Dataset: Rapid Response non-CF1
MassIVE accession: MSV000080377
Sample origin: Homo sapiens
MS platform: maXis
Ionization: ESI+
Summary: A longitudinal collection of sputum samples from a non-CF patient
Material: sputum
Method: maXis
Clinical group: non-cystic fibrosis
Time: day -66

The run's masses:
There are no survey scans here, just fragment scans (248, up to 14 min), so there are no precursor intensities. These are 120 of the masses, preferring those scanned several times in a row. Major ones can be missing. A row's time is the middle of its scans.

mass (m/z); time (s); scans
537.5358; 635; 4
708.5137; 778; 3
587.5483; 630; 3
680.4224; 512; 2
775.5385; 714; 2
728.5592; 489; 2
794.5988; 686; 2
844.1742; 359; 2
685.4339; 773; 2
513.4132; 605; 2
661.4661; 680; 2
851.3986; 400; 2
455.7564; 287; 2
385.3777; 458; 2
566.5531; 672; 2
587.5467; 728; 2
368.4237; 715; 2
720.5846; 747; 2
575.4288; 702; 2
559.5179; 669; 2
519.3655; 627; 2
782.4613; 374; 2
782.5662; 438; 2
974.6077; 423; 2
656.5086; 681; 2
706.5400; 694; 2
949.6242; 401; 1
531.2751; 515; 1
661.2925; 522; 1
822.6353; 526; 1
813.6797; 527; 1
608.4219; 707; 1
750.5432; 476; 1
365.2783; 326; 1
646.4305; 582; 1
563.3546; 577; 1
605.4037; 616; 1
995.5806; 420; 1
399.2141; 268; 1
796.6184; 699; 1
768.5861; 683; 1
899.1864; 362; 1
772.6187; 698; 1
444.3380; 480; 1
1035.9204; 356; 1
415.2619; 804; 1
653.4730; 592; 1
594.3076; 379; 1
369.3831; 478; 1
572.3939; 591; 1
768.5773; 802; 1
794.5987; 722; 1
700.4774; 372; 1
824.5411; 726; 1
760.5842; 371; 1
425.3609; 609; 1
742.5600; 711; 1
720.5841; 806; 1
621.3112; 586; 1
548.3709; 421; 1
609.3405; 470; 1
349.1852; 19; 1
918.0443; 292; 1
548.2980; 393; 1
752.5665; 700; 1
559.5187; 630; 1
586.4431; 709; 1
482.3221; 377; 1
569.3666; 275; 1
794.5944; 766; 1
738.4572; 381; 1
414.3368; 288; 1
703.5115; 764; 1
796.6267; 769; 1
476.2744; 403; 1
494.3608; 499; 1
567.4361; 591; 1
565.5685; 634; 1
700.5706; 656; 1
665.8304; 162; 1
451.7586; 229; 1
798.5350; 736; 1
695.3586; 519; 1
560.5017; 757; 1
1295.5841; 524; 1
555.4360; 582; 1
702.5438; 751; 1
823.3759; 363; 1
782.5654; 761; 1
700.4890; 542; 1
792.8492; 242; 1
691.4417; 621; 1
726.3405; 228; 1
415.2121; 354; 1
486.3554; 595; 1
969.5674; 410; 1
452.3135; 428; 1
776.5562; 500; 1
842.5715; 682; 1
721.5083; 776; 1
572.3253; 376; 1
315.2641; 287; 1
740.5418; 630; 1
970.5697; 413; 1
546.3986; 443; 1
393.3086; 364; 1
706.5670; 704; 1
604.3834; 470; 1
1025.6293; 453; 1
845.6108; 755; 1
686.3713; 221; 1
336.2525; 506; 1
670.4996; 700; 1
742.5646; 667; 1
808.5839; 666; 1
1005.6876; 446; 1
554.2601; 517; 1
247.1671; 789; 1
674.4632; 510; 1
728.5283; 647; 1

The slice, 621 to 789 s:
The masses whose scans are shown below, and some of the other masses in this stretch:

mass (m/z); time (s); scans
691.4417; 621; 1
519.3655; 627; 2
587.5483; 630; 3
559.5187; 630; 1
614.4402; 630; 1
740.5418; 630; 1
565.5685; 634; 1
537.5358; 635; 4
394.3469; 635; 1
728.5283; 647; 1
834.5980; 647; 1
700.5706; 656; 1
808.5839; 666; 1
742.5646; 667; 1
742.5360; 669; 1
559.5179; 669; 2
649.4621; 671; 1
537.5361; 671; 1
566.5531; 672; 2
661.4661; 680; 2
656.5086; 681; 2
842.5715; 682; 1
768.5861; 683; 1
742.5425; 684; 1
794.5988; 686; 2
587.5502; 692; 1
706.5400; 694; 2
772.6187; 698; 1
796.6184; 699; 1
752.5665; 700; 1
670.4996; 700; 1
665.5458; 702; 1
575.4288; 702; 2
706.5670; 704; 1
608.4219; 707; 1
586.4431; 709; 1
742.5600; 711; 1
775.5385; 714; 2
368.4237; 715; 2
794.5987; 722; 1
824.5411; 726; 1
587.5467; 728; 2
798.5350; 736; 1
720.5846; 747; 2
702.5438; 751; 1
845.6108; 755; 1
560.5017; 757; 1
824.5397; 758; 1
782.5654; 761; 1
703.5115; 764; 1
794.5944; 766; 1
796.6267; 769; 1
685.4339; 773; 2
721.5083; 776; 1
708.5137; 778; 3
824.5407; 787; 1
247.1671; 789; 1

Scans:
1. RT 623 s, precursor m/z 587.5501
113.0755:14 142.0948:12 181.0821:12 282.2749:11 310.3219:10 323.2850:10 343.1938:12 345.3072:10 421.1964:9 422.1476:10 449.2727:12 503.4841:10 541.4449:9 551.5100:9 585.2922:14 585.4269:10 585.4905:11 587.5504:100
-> Ion formula C36H72N2NaO2+; adduct and structure open. This ion alone may not settle the call.

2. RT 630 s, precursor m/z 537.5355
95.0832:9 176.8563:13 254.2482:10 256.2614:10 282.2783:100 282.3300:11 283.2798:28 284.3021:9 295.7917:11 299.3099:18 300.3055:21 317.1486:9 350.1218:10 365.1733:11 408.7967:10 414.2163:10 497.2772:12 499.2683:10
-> Tentative composition C34H69N2O2+. Some main peaks are unassigned, so the spectrum may be mixed.

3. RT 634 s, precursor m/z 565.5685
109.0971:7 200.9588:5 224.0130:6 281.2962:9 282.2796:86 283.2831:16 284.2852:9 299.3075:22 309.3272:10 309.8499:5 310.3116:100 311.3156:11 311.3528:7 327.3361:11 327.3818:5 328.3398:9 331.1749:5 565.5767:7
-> [M+H]+ of C36H72N2O2; probably N-[2-(hexadecanoylamino)ethyl]octadecanamide, CCCCCCCCCCCCCCCCCC(=O)NCCNC(=O)CCCCCCCCCCCCCCC or a near isomer. Estimated probability 0.76. Likely class: Fatty Acyls.
Peaks: 281.2962 C18H37N2+ | 282.2796 C18H36NO+ | 309.3272 C20H41N2+ | 310.3116 C20H40NO+ | 327.3361 C20H43N2O+

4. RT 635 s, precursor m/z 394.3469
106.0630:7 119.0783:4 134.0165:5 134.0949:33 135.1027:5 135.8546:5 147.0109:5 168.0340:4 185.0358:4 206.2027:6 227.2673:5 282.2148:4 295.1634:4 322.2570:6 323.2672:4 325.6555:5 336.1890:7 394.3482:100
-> Tentative composition C28H44N+.

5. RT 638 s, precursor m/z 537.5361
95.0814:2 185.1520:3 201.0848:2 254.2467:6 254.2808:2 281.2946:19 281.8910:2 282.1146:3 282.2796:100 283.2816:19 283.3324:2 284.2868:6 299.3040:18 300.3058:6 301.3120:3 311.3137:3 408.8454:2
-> [M+H]+ of C34H68N2O2; a weak lead is N-[2-(hexadecanoylamino)ethyl]hexadecanamide, CCCCCCCCCCCCCCCC(=O)NCCNC(=O)CCCCCCCCCCCCCCC or something close to it. Estimated probability 0.65. Likely class: Fatty Acyls.
Peaks: 254.2467 C16H32NO+ | 281.2946 C18H37N2+ | 282.2796 C18H36NO+ | 299.3040 C18H39N2O+

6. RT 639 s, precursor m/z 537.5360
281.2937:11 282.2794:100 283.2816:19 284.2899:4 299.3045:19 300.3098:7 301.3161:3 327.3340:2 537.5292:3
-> [M+H]+ of C34H68N2O2; a weak lead is N-[2-(hexadecanoylamino)ethyl]hexadecanamide, CCCCCCCCCCCCCCCC(=O)NCCNC(=O)CCCCCCCCCCCCCCC or something close to it. Estimated probability 0.66. Likely class: Fatty Acyls.
Peaks: 281.2937 C18H37N2+ | 282.2794 C18H36NO+ | 299.3045 C18H39N2O+ | 537.5292 C34H69N2O2+ precursor

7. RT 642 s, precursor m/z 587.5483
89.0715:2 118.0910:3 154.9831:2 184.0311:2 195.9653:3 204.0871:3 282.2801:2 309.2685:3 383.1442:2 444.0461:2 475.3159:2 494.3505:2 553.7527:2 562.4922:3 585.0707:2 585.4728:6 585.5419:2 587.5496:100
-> Comes out with scan 3, and together they fit one molecule, C36H72N2O2, as [M+H]+ there and [M+Na]+ here. That would make the ion C36H72N2NaO2+.

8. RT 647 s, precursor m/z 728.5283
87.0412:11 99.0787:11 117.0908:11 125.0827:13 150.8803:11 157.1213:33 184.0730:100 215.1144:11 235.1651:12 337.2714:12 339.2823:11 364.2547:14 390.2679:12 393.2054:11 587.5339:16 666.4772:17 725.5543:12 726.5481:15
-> Tentatively the lipid PC 32:3 (C40H74NO8P, [M+H]+). This scan alone may not settle the call. Estimated probability 0.68.
Peaks: 117.0908 C6H13O2+ | 157.1213 C9H17O2+ | 337.2714 C21H37O3+

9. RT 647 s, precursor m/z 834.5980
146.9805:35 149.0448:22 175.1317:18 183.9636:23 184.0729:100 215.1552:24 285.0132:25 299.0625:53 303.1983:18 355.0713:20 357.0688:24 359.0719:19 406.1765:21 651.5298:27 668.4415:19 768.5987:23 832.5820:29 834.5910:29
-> Tentatively the lipid PC 40:6 (C48H84NO8P, [M+H]+). Estimated probability 0.57.
Peaks: 149.0448 C5H9O5+ | 175.1317 C9H19O3+ | 183.9636 C2H3NO7P+ | 303.1983 C22H25N+• | 355.0713 C19H16O5P+ | 406.1765 C21H29NO5P+ | 668.4415 C37H65O8P+• | 834.5910 C48H85NO8P+ precursor

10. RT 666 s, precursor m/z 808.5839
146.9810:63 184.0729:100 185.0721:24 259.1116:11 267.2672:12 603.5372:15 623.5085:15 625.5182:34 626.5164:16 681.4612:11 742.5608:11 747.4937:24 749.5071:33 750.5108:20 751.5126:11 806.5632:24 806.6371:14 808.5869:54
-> Likely the lipid PC 38:5 (C46H82NO8P, [M+H]+). Estimated probability 0.74.
Peaks: 259.1116 C19H15O+ | 267.2672 C18H35O+ | 626.5164 C40H68NO4+ | 749.5071 C43H74O8P+ | 751.5126 C42H74NO8P+• | 808.5869 C46H83NO8P+ precursor

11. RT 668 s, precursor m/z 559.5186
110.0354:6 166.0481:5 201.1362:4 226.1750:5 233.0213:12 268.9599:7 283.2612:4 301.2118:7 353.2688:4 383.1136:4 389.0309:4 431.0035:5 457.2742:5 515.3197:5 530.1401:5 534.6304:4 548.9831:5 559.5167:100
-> Ion formula C34H68N2NaO2+; adduct and structure open. This ion alone may not settle the call.

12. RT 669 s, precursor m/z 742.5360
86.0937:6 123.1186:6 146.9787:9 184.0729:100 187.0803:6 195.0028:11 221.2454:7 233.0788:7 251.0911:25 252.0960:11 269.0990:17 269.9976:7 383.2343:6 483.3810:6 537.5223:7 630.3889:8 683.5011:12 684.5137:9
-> Tentative composition C41H77NO8P+.
Peaks: 233.0788 C6H18O7P+ | 251.0911 C13H15O5+ | 483.3810 C25H56O6P+ | 537.5223 C35H69O3+ | 683.5011 C39H72O7P+

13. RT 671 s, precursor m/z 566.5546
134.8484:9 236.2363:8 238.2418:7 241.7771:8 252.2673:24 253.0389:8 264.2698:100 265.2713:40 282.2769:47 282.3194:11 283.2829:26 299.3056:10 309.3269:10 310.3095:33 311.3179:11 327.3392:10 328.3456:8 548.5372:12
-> Tentatively the lipid Cer 36:1;O2 (C36H71NO3, [M+H]+). Estimated probability 0.55.
Peaks: 236.2363 C16H30N+ | 252.2673 C17H34N+ | 264.2698 C18H34N+ | 310.3095 C20H40NO+ | 548.5372 C36H70NO2+

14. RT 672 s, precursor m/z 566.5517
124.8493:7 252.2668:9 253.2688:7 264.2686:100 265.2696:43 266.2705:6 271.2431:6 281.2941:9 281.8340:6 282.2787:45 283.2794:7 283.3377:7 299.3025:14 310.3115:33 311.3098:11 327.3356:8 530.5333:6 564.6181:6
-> Tentatively the lipid Cer 36:1;O2 (C36H71NO3, [M+H]+). Estimated probability 0.55.
Peaks: 252.2668 C17H34N+ | 264.2686 C18H34N+ | 271.2431 C20H31+ | 282.2787 C18H36NO+ | 310.3115 C20H40NO+

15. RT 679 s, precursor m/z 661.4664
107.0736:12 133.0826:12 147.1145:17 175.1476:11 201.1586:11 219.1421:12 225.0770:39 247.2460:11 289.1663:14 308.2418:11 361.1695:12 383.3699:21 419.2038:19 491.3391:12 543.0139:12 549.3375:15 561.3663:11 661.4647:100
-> Tentative composition C37H66NaO8+. This ion alone may not settle the call.

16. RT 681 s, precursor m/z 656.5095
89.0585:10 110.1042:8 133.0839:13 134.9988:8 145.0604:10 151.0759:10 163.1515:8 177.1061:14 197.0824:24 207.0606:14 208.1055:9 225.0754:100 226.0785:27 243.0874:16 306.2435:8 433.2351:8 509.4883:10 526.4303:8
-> Tentative composition C37H70NO8+. Estimated probability 0.79. Likely class: Carboxylic acids and derivatives. This scan alone may not settle the call.
Peaks: 151.0759 C9H11O2+ | 197.0824 C13H11NO+• | 225.0754 C11H13O5+ | 243.0874 C11H15O6+ | 306.2435 C19H32NO2+

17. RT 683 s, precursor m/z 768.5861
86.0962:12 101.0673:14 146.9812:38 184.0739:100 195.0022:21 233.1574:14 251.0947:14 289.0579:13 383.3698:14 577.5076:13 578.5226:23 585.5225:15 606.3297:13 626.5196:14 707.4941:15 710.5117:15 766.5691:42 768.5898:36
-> Tentatively the lipid PC O-36:4 (C44H82NO7P, [M+H]+).

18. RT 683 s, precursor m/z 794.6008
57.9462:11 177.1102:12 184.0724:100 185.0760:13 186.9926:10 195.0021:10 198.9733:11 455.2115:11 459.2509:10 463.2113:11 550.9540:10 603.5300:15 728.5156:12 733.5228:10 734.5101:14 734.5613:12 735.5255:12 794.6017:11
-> Tentatively the lipid PC O-38:5 (C46H84NO7P, [M+H]+).

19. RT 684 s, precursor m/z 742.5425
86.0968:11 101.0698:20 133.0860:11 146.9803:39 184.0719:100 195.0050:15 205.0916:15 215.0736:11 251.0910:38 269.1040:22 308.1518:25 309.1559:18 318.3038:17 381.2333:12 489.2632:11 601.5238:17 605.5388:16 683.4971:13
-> Tentative composition C41H77NO8P+. Estimated probability 0.65.
Peaks: 86.0968 C5H12N+ | 195.0050 C5H8O6P+ | 215.0736 C16H9N+• | 251.0910 C13H15O5+ | 269.1040 C16H15NO3+• | 308.1518 C17H25O3P+• | 309.1559 C16H23NO5+• | 489.2632 C24H42O8P+ | 683.4971 C39H72O7P+

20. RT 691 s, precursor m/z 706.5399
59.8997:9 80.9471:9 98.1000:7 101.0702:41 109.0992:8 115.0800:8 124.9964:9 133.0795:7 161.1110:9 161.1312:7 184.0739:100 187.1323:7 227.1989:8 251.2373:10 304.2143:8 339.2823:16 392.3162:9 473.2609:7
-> Likely the lipid PC 30:0 (C38H76NO8P, [M+H]+). Estimated probability 0.74.
Peaks: 187.1323 C10H19O3+ | 227.1989 C14H27O2+ | 251.2373 C17H31O+

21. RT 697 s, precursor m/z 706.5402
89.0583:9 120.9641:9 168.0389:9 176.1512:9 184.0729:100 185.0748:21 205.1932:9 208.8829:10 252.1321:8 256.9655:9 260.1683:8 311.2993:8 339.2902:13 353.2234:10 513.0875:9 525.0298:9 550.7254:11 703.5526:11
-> Likely the lipid PC 30:0 (C38H76NO8P, [M+H]+). Estimated probability 0.74.
Peaks: 339.2902 C21H39O3+ | 353.2234 C20H34O3P+

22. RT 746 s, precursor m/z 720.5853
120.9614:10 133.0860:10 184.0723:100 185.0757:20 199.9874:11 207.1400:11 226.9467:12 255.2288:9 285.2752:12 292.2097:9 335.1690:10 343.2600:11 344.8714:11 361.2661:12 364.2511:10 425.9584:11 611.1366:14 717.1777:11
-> Tentatively the lipid PC O-32:0 (C40H83NO7P, [M]+).

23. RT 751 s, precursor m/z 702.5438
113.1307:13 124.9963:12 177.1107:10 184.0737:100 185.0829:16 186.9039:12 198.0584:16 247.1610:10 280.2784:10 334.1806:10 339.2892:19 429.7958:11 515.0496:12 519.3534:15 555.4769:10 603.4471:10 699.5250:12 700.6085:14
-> Tentative composition C39H77NO7P+.
Peaks: 185.0829 C12H11NO+• | 339.2892 C21H39O3+ | 555.4769 C37H63O3+

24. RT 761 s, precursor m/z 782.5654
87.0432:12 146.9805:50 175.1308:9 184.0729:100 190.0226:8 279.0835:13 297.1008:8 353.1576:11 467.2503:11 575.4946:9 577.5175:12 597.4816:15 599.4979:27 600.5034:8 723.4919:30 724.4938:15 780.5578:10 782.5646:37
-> Tentative composition C42H82NNaO8P+. Estimated probability 0.90. Likely class: Glycerophospholipids.
Peaks: 87.0432 C4H7O2+ | 190.0226 C4H10NNaO4P+ | 467.2503 C23H41NaO6P+ | 723.4919 C39H73NaO8P+

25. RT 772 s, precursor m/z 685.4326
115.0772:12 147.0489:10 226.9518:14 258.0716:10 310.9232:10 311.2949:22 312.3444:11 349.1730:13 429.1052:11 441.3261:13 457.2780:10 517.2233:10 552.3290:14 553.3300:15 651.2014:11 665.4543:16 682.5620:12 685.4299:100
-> Tentative composition C42H63NaO4P+. This ion alone may not settle the call.

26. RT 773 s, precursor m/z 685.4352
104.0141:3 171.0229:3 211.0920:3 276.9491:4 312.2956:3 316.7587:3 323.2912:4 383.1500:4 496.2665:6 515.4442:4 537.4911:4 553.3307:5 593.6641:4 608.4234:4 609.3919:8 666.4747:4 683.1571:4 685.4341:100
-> Tentative composition C42H63NaO4P+. This ion alone may not settle the call.

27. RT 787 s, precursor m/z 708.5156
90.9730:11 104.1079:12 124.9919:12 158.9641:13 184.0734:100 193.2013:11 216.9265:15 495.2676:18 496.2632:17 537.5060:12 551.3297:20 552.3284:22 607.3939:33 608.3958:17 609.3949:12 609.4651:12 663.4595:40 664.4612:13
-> Tentative composition C37H75NO9P+. Estimated probability 0.59.
Peaks: 552.3284 C26H51NO9P+ | 607.3939 C31H60O9P+ | 609.4651 C36H66O5P+ | 663.4595 C35H68O9P+

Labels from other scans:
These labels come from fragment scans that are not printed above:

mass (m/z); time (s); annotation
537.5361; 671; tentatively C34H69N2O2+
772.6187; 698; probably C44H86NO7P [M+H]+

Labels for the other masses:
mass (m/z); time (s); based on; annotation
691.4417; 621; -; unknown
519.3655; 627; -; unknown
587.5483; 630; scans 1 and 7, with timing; probably [M+Na]+ of the molecule that gives 565.5685 (likely N-[2-(hexadecanoylamino)ethyl]octadecanamide or an isomer), usually a lab contaminant
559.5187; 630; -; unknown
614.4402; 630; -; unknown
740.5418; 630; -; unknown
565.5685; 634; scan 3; likely N-[2-(hexadecanoylamino)ethyl]octadecanamide or an isomer, C36H72N2O2 [M+H]+, usually a lab contaminant
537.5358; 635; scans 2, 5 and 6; tentatively N-[2-(hexadecanoylamino)ethyl]hexadecanamide or an isomer, C34H68N2O2 [M+H]+, usually a lab contaminant
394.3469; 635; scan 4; tentatively C28H44N+
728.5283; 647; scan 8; tentatively PC 32:3, C40H74NO8P [M+H]+
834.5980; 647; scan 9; tentatively PC 40:6, C48H84NO8P [M+H]+
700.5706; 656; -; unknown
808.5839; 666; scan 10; likely PC 38:5, C46H82NO8P [M+H]+
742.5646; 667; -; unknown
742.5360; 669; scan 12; tentatively C41H77NO8P+
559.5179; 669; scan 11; probably C34H68N2NaO2+
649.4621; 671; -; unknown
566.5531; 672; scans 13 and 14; tentatively Cer 36:1;O2, C36H71NO3 [M+H]+
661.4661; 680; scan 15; tentatively C37H66NaO8+
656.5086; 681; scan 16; tentatively C37H70NO8+
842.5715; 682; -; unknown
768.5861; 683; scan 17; tentatively PC O-36:4, C44H82NO7P [M+H]+
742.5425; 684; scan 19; tentatively C41H77NO8P+
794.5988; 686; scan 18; tentatively PC O-38:5, C46H84NO7P [M+H]+
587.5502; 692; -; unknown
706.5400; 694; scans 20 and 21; likely PC 30:0, C38H76NO8P [M+H]+
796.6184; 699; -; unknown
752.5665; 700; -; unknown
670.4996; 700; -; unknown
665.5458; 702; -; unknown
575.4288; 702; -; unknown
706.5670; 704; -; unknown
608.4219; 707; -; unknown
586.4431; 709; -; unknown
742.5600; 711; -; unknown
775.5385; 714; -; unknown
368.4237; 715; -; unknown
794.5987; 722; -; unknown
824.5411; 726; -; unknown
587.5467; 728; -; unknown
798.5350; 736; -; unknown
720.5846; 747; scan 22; tentatively PC O-32:0, C40H83NO7P [M]+
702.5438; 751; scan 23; tentatively C39H77NO7P+
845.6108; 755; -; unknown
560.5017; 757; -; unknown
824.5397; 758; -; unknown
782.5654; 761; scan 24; tentatively C42H82NNaO8P+
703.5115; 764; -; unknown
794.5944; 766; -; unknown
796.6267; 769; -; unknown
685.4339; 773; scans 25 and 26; tentatively C42H63NaO4P+
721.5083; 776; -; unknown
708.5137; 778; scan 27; tentatively C37H75NO9P+
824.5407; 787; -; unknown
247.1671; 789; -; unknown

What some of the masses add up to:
- At 634 s, 2 masses probably come from one molecule, likely N-[2-(hexadecanoylamino)ethyl]octadecanamide or an isomer (C36H72N2O2), usually a lab contaminant: 565.5685 [M+H]+ and 587.5483 [M+Na]+.